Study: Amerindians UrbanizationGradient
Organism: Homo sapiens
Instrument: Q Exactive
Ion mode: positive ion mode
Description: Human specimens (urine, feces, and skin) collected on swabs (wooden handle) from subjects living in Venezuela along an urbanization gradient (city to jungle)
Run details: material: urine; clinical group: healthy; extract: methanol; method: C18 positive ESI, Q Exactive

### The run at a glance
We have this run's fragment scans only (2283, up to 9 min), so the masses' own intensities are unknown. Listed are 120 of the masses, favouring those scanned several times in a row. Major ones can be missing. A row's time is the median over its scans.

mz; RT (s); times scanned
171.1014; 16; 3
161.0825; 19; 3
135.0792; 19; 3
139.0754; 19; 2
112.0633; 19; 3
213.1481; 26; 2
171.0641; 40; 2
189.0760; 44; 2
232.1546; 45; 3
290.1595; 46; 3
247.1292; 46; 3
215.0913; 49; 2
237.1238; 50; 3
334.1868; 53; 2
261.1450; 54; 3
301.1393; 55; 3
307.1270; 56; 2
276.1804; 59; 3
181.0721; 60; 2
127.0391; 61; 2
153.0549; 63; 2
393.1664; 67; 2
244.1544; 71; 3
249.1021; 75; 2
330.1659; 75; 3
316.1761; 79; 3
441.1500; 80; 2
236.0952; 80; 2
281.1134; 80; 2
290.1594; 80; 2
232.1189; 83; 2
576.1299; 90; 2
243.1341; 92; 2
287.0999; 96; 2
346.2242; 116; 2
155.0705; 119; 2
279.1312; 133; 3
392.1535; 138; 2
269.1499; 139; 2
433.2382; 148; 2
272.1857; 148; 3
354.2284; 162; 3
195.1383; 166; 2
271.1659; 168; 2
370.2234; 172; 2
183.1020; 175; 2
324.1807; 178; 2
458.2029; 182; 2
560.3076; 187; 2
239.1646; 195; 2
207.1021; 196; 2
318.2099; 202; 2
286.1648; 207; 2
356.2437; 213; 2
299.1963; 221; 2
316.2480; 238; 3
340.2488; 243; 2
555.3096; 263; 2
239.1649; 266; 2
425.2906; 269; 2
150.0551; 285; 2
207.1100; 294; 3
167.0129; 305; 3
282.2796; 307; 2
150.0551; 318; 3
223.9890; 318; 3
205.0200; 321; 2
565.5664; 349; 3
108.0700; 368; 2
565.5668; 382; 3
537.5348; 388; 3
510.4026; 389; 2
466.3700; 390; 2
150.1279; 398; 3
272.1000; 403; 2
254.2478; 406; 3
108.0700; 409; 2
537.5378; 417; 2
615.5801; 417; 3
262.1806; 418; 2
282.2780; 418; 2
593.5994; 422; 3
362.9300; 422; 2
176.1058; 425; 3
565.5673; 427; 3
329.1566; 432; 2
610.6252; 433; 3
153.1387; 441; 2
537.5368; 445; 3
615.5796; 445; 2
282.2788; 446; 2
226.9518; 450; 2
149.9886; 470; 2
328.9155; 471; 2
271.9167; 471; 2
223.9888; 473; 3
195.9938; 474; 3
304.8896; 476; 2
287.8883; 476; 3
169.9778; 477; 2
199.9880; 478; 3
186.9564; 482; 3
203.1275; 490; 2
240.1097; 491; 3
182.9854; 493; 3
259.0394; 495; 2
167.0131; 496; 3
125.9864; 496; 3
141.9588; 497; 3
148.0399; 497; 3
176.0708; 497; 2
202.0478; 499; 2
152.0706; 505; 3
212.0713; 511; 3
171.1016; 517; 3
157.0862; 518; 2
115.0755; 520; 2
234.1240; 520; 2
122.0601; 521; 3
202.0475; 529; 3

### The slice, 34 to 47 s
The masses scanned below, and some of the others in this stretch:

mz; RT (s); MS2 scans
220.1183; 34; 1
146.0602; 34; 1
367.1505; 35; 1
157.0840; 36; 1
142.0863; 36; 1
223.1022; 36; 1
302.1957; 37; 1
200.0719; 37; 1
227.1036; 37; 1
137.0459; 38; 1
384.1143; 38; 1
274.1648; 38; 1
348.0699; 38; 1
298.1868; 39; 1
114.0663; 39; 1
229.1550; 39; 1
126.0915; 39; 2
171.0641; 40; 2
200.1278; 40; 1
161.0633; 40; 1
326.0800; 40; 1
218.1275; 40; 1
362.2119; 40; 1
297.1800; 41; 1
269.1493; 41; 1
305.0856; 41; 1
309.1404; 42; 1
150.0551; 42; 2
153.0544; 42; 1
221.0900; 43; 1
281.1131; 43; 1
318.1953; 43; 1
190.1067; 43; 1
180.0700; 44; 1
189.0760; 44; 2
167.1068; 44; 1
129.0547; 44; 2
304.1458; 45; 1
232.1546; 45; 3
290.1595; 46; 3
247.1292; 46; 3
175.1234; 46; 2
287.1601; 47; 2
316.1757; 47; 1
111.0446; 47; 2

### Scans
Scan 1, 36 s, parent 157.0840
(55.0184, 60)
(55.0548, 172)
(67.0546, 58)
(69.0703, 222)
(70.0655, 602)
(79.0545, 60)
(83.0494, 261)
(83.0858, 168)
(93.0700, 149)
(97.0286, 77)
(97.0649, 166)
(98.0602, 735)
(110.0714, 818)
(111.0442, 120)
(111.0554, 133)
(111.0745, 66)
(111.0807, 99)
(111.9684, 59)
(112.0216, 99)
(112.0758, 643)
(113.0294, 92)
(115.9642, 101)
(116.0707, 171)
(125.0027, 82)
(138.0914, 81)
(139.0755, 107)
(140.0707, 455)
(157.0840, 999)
By mass alone: 116.0707 C5H10NO2+, 112.0758 C6H10NO+, 111.0554 C5H7N2O+, 111.0442 C6H7O2+, 110.0714 C5H8N3+, 98.0602 C5H8NO+, 97.0286 C5H5O2+, 83.0494 C5H7O+. Commonly read as 110.0714 (histidine immonium), though other structures fit. Formula: undetermined. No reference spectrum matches.

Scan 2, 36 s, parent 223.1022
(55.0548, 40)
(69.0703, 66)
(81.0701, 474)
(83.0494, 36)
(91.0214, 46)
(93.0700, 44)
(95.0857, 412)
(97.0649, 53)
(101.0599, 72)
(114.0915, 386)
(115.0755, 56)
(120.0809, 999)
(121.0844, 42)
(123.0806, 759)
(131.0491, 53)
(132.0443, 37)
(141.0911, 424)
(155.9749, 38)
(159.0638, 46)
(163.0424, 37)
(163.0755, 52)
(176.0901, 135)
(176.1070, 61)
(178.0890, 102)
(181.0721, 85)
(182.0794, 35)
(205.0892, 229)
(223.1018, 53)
By mass alone: 120.0809 C8H10N+, 69.0703 C5H9+. Commonly read as 120.0809 (phenylalanine immonium), though other structures fit. Formula: undetermined. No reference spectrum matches.

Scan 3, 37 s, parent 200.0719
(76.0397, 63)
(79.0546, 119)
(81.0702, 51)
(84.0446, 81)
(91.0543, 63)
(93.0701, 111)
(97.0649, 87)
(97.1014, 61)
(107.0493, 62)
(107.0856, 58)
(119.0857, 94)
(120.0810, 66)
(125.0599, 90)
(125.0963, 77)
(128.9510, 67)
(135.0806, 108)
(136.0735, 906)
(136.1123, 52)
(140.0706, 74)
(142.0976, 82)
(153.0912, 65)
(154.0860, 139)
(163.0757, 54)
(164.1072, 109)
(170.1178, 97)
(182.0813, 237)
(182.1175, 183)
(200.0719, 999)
Likely formula C7H15NO2S ([M+Na]+, ion C7H15NNaO2S+). Another ion of the same compound would help confirm this.
Peaks: 200.0719 C7H15NNaO2S+ (precursor); 136.0735 C6H11NNaO+ (CH4OS lost); 107.0493 C7H7O+; 97.1014 C7H13+; 97.0649 C6H9O+; 93.0701 C7H9+; 91.0543 C7H7+; 84.0446 C4H6NO+; 81.0702 C6H9+; 79.0546 C6H7+; 76.0397 C2H6NO2+

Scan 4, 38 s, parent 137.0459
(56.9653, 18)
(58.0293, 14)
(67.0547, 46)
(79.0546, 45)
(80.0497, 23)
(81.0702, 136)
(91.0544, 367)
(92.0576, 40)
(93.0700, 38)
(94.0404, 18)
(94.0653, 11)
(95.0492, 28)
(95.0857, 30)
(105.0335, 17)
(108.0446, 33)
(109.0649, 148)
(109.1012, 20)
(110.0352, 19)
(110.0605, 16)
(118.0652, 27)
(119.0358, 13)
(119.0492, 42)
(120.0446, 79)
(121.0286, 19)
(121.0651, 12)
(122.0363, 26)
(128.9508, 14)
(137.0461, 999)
Likely formula C5H4N4O ([M+H]+, ion C5H5N4O+).

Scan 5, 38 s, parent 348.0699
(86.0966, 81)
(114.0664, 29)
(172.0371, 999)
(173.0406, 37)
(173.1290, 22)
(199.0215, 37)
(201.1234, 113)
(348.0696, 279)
Likely formula C14H15NO8 ([M+Na]+, ion C14H15NNaO8+). Class: Organooxygen compounds.
Peaks: 348.0696 C14H15NNaO8+ (precursor); 172.0371 C8H7NNaO2+
Ranked candidates for C14H15NO8 [M+Na]+: Dihyroxy-1H-indole glucuronide I, O=C(O)C1OC(Oc2cc3[nH]ccc3cc2O)C(O)C(O)C1O (0.08); O=C1Nc2ccccc2C1OC1OC(C(=O)O)C(O)C(O)C1O (in silico) (0.05); something else (0.87)

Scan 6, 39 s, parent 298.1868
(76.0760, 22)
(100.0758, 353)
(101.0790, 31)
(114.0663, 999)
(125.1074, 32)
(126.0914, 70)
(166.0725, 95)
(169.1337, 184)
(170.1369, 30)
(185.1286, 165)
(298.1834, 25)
By mass alone: 114.0663 C4H8N3O+. Formula: undetermined. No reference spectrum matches.

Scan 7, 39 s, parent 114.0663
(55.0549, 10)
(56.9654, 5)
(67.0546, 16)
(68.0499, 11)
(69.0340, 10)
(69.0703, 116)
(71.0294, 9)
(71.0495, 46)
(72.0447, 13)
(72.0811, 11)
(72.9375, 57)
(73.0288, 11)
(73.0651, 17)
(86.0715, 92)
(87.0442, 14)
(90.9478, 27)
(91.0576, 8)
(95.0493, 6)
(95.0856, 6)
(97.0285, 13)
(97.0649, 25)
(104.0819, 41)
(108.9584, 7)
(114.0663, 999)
Best ion formula, uncertain: C4H8N3O+. This scan alone may not settle the call.

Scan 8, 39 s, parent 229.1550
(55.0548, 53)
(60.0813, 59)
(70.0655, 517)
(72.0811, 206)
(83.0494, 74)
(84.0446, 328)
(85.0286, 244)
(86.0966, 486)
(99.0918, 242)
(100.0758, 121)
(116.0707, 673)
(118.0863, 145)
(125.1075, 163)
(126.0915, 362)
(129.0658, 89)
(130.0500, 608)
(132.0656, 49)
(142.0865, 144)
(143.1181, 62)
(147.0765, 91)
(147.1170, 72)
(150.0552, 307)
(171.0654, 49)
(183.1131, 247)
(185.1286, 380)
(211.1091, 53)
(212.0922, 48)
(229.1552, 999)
Likely formula C11H20N2O3 ([M+H]+, ion C11H21N2O3+). Class: Carboxylic acids and derivatives.
Peaks: 229.1552 C11H21N2O3+ (precursor); 185.1286 C9H17N2O2+ (C2H4O lost); 183.1131 C9H15N2O2+ (C2H6O lost); 147.0765 C5H11N2O3+ (C6H10 lost); 143.1181 C7H15N2O+ (C4H6O2 lost); 142.0865 C7H12NO2+ (C4H9NO lost); 132.0656 C5H10NO3+ (C6H11N lost); 130.0500 C5H8NO3+ (C6H13N lost); 129.0658 C5H9N2O2+; 126.0915 C7H12NO+; 125.1075 C7H13N2+; 118.0863 C5H12NO2+; 116.0707 C5H10NO2+; 100.0758 C5H10NO+; 99.0918 C5H11N2+; 86.0966 C5H12N+; 85.0286 C4H5O2+; 84.0446 C4H6NO+; 83.0494 C5H7O+; 72.0811 C4H10N+; 70.0655 C4H8N+; 60.0813 C3H10N+; 55.0548 C4H7+
Ranked candidates for C11H20N2O3 [M+H]+: Leucylproline, CC(C)CC(N)C(=O)N1CCCC1C(=O)O (0.15); something else (0.85)

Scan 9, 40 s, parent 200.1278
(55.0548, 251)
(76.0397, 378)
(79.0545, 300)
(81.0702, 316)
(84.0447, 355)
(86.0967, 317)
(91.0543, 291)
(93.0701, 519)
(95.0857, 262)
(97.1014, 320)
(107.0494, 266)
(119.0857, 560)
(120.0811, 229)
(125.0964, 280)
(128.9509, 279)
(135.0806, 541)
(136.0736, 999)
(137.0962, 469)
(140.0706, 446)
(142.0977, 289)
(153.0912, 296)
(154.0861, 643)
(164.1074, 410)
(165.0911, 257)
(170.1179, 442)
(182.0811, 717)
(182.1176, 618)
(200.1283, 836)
Best ion formula, uncertain: C10H18NO3+.
Peaks: 200.1283 C10H18NO3+ (precursor); 182.1176 C10H16NO2+ (H2O lost); 170.1179 C9H16NO2+ (CH2O lost); 165.0911 C10H13O2+ (H2O + NH3 lost); 164.1074 C10H14NO+ (2 H2O lost); 154.0861 C8H12NO2+ (C2H6O lost); 153.0912 C9H13O2+ (CH5NO lost); 140.0706 C7H10NO2+ (C3H8O lost); 137.0962 C9H13O+ (CH5NO2 lost); 135.0806 C9H11O+; 125.0964 C8H13O+ (C2H5NO2 lost); 120.0811 C8H10N+; 119.0857 C9H11+; 107.0494 C7H7O+; 97.1014 C7H13+; 95.0857 C7H11+; 93.0701 C7H9+; 91.0543 C7H7+; 86.0967 C5H12N+; 84.0447 C4H6NO+; 81.0702 C6H9+; 79.0545 C6H7+; 76.0397 C2H6NO2+; 55.0548 C4H7+

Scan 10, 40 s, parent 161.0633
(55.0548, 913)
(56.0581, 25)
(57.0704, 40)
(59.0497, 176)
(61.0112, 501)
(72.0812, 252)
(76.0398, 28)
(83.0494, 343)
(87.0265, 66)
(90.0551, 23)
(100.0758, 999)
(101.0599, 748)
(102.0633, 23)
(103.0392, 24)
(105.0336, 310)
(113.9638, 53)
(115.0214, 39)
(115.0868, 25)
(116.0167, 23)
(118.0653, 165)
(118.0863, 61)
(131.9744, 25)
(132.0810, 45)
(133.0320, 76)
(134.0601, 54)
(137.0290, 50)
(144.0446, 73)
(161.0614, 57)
Ion formula C7H13O2S+; adduct and structure open. Another ion of the same compound would help confirm this.
Peaks: 161.0614 C7H13O2S+ (precursor); 133.0320 C5H9O2S+ (C2H4 lost); 101.0599 C5H9O2+ (C2H4S lost); 87.0265 C4H7S+ (C3H6O2 lost); 83.0494 C5H7O+ (C2H6OS lost); 61.0112 C2H5S+; 59.0497 C3H7O+; 55.0548 C4H7+

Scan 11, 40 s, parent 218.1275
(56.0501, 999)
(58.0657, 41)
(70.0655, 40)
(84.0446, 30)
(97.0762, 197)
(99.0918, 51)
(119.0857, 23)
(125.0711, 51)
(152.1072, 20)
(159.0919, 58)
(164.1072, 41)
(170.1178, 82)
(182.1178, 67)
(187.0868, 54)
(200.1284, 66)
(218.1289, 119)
[M+H]+ of C12H15N3O, probably Noramidopyrine, CNc1c(C)n(C)n(-c2ccccc2)c1=O. Class: Azoles.
Peaks: 218.1289 C12H16N3O+ (precursor); 187.0868 C11H11N2O+ (CH5N lost); 164.1072 C10H14NO+ (C2H2N2 lost); 159.0919 C10H11N2+ (C2H5NO lost); 125.0711 C6H9N2O+ (C6H7N lost); 99.0918 C5H11N2+; 97.0762 C5H9N2+; 58.0657 C3H8N+; 56.0501 C3H6N+
Ranked candidates for C12H15N3O [M+H]+: Noramidopyrine, CNc1c(C)n(C)n(-c2ccccc2)c1=O (0.90); something else (0.10)

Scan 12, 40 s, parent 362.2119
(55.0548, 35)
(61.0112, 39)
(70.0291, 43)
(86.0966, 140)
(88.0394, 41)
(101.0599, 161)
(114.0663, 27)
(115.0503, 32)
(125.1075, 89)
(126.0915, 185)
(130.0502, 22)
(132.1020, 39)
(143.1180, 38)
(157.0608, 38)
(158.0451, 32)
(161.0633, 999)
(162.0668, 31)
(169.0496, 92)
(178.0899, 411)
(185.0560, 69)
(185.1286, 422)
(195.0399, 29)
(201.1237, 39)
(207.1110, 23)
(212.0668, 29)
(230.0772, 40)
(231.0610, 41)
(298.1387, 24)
By mass alone: 126.0915 C7H12NO+, 125.1075 C7H13N2+, 101.0599 C5H9O2+, 86.0966 C5H12N+. Candidate ion formulas, none certain: C16H32N3O4S+, score 0.08. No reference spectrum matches.

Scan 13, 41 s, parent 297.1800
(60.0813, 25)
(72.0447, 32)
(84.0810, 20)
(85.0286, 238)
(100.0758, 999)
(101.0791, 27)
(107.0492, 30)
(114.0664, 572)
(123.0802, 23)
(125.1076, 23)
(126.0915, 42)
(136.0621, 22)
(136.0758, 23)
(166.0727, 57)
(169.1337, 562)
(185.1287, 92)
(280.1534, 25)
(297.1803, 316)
Best ion formula, uncertain: C15H25N2O4+.
Peaks: 297.1803 C15H25N2O4+ (precursor); 185.1287 C9H17N2O2+; 169.1337 C9H17N2O+; 126.0915 C7H12NO+; 100.0758 C5H10NO+; 85.0286 C4H5O2+

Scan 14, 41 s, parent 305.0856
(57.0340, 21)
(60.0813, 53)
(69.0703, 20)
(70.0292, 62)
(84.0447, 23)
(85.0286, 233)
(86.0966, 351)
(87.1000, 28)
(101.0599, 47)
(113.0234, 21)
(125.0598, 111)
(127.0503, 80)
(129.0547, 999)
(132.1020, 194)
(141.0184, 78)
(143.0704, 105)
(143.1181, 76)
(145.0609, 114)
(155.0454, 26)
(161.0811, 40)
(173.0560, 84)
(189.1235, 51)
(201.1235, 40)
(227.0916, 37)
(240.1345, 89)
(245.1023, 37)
By mass alone: 173.0560 C6H9N2O4+, 145.0609 C5H9N2O3+, 143.0704 C7H11O3+, 129.0547 C6H9O3+, 127.0503 C5H7N2O2+, 125.0598 C7H9O2+, 86.0966 C5H12N+, 85.0286 C4H5O2+, 70.0292 C3H4NO+, 60.0813 C3H10N+. Commonly read as 86.0966 (leucine or isoleucine immonium), 85.0286 (the acylcarnitine marker), though other structures fit. Formula: undetermined. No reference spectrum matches.

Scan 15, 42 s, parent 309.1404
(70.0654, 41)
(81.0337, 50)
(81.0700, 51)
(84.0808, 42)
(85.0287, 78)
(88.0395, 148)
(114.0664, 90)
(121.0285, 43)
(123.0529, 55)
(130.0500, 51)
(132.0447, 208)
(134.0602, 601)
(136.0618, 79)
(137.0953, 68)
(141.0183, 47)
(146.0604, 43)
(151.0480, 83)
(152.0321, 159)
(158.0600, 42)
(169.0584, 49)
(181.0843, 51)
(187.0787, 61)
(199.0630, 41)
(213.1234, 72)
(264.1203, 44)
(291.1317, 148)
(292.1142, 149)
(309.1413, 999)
Likely formula C13H22N2O5 ([M+Na]+, ion C13H22N2NaO5+). Another ion of the same compound would help confirm this.
Peaks: 309.1413 C13H22N2NaO5+ (precursor); 291.1317 C13H20N2NaO4+ (H2O lost); 264.1203 C12H19NNaO4+ (CH3NO lost); 213.1234 C10H17N2O3+ (C3H5NaO2 lost); 181.0843 C8H14NaO3+; 169.0584 C5H10N2NaO3+; 158.0600 C10H8NO+; 152.0321 C5H7NNaO3+; 151.0480 C5H8N2NaO2+; 146.0604 C9H8NO+; 141.0183 C6H5O4+; 137.0953 C9H13O+; 134.0602 C8H8NO+; 132.0447 C8H6NO+; 130.0500 C5H8NO3+; 123.0529 C4H8N2NaO+; 121.0285 C7H5O2+; 88.0395 C3H6NO2+; 85.0287 C4H5O2+; 84.0808 C5H10N+; 81.0700 C6H9+; 81.0337 C5H5O+; 70.0654 C4H8N+

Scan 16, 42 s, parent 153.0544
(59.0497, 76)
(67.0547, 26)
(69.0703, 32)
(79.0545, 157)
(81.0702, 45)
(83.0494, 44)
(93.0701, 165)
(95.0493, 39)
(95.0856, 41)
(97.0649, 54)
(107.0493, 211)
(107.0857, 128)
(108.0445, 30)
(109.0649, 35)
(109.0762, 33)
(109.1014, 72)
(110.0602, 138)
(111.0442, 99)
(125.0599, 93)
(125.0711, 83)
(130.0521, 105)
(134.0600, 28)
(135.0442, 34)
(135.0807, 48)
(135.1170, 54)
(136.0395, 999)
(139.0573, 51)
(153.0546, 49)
Ion formula C8H9O3+; adduct and structure open. Some main peaks are unassigned, so the spectrum may be mixed.

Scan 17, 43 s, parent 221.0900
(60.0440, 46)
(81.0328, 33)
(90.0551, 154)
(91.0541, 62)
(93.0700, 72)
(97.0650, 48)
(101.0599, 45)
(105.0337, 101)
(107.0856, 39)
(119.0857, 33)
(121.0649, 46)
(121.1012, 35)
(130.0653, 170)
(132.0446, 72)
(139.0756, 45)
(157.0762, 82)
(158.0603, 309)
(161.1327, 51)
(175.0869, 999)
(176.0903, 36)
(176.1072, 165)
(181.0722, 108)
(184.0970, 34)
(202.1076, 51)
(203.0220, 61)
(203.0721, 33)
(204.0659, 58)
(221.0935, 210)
Likely formula C11H12N2O3 ([M+H]+, ion C11H13N2O3+).
Peaks: 221.0935 C11H13N2O3+ (precursor); 204.0659 C11H10NO3+ (NH3 lost); 175.0869 C10H11N2O+ (CH2O2 lost); 158.0603 C10H8NO+ (CH5NO2 lost); 157.0762 C10H9N2+ (CH2O2 + H2O lost); 139.0756 C8H11O2+ (C3H2N2O lost); 132.0446 C8H6NO+ (C3H7NO2 lost); 130.0653 C9H8N+ (C2H5NO3 lost); 121.0649 C8H9O+; 105.0337 C7H5O+; 101.0599 C5H9O2+; 97.0650 C6H9O+; 93.0700 C7H9+; 91.0541 C7H7+; 90.0551 C3H8NO2+; 60.0440 C2H6NO+

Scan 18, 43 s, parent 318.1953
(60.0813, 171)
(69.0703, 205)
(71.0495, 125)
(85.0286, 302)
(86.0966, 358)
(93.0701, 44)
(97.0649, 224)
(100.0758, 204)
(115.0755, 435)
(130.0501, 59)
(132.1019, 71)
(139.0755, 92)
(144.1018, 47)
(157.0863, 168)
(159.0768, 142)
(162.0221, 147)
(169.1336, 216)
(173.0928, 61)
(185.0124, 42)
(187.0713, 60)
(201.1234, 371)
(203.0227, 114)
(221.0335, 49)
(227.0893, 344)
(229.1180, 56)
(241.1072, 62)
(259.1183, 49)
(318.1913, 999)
By mass alone: 115.0755 C6H11O2+, 100.0758 C5H10NO+, 97.0649 C6H9O+, 93.0701 C7H9+, 86.0966 C5H12N+, 85.0286 C4H5O2+, 71.0495 C4H7O+, 69.0703 C5H9+, 60.0813 C3H10N+. Commonly read as 86.0966 (leucine or isoleucine immonium), 85.0286 (the acylcarnitine marker), though other structures fit. Formula: undetermined. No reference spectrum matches.

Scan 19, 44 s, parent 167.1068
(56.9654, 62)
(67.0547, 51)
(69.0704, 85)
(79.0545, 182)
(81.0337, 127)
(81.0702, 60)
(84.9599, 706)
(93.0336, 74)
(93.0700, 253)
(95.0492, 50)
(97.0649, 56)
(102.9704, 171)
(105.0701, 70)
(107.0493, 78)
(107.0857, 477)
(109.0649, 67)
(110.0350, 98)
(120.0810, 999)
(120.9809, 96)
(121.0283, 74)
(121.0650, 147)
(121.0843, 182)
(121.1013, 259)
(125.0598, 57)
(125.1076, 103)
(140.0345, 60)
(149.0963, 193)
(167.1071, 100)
Neutral losses: H2O to 149.0963, CH2O2 to 121.1013, C2H6O to 121.0650, C2H4O2 to 107.0857. By mass alone: 149.0963 C10H13O+, 125.1076 C7H13N2+, 121.1013 C9H13+, 121.0650 C8H9O+, 120.0810 C8H10N+, 110.0350 C4H4N3O+, 109.0649 C7H9O+, 107.0857 C8H11+, 107.0493 C7H7O+, 105.0701 C8H9+, 97.0649 C6H9O+, 93.0700 C7H9+, 93.0336 C6H5O+, 81.0702 C6H9+, 81.0337 C5H5O+, 79.0545 C6H7+, 69.0704 C5H9+, 67.0547 C5H7+. Commonly read as 120.0810 (phenylalanine immonium), though other structures fit. Formula: undetermined. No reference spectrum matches.

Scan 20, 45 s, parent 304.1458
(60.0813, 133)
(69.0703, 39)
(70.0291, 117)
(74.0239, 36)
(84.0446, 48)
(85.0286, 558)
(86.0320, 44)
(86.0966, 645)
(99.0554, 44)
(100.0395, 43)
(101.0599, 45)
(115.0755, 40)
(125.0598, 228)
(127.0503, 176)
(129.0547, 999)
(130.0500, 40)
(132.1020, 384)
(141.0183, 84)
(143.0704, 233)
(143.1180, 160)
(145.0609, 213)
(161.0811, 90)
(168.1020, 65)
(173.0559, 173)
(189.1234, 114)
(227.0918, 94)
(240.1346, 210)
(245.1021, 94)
By mass alone: 145.0609 C5H9N2O3+, 143.1180 C7H15N2O+, 127.0503 C5H7N2O2+, 86.0966 C5H12N+, 85.0286 C4H5O2+, 70.0291 C3H4NO+, 60.0813 C3H10N+. Commonly read as 86.0966 (leucine or isoleucine immonium), 85.0286 (the acylcarnitine marker), though other structures fit. Formula: undetermined. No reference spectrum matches.

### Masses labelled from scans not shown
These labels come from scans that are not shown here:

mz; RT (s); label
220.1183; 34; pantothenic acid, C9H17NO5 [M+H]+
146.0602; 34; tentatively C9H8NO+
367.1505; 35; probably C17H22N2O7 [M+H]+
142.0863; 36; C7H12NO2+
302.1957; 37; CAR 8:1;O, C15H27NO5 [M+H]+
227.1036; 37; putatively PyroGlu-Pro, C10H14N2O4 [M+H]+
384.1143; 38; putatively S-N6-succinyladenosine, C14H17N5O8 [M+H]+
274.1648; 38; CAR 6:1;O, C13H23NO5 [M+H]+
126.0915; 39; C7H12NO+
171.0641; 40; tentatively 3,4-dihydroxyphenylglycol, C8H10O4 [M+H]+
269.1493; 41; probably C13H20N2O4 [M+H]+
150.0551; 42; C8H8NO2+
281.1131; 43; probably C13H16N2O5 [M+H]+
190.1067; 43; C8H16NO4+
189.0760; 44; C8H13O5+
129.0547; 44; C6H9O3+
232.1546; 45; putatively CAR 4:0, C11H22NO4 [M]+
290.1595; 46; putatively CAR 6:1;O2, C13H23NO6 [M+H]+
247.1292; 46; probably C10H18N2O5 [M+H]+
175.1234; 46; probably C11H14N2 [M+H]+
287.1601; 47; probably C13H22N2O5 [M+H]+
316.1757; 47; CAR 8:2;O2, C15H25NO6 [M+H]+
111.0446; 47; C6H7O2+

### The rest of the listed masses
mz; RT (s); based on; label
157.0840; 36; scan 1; no label
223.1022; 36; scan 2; no label
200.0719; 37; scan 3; probably C7H15NO2S [M+Na]+
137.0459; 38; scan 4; probably C5H4N4O [M+H]+
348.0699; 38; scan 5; probably C14H15NO8 [M+Na]+
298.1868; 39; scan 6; no label
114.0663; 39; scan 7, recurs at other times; tentatively C4H8N3O+ (perhaps background, or a peak's tail)
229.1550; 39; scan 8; probably C11H20N2O3 [M+H]+
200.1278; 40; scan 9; tentatively C10H18NO3+
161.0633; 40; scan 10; probably C7H13O2S+
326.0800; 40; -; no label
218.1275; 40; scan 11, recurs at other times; likely Noramidopyrine, C12H15N3O [M+H]+ (perhaps background, or a peak's tail)
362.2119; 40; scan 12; no label
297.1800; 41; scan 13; tentatively C15H25N2O4+
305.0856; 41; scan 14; no label
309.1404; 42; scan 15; probably C13H22N2O5 [M+Na]+
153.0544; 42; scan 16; probably C8H9O3+ (the spectrum may be mixed)
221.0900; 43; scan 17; probably C11H12N2O3 [M+H]+
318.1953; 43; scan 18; no label
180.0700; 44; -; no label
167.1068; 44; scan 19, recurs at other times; no label (perhaps background, or a peak's tail)
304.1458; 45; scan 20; no label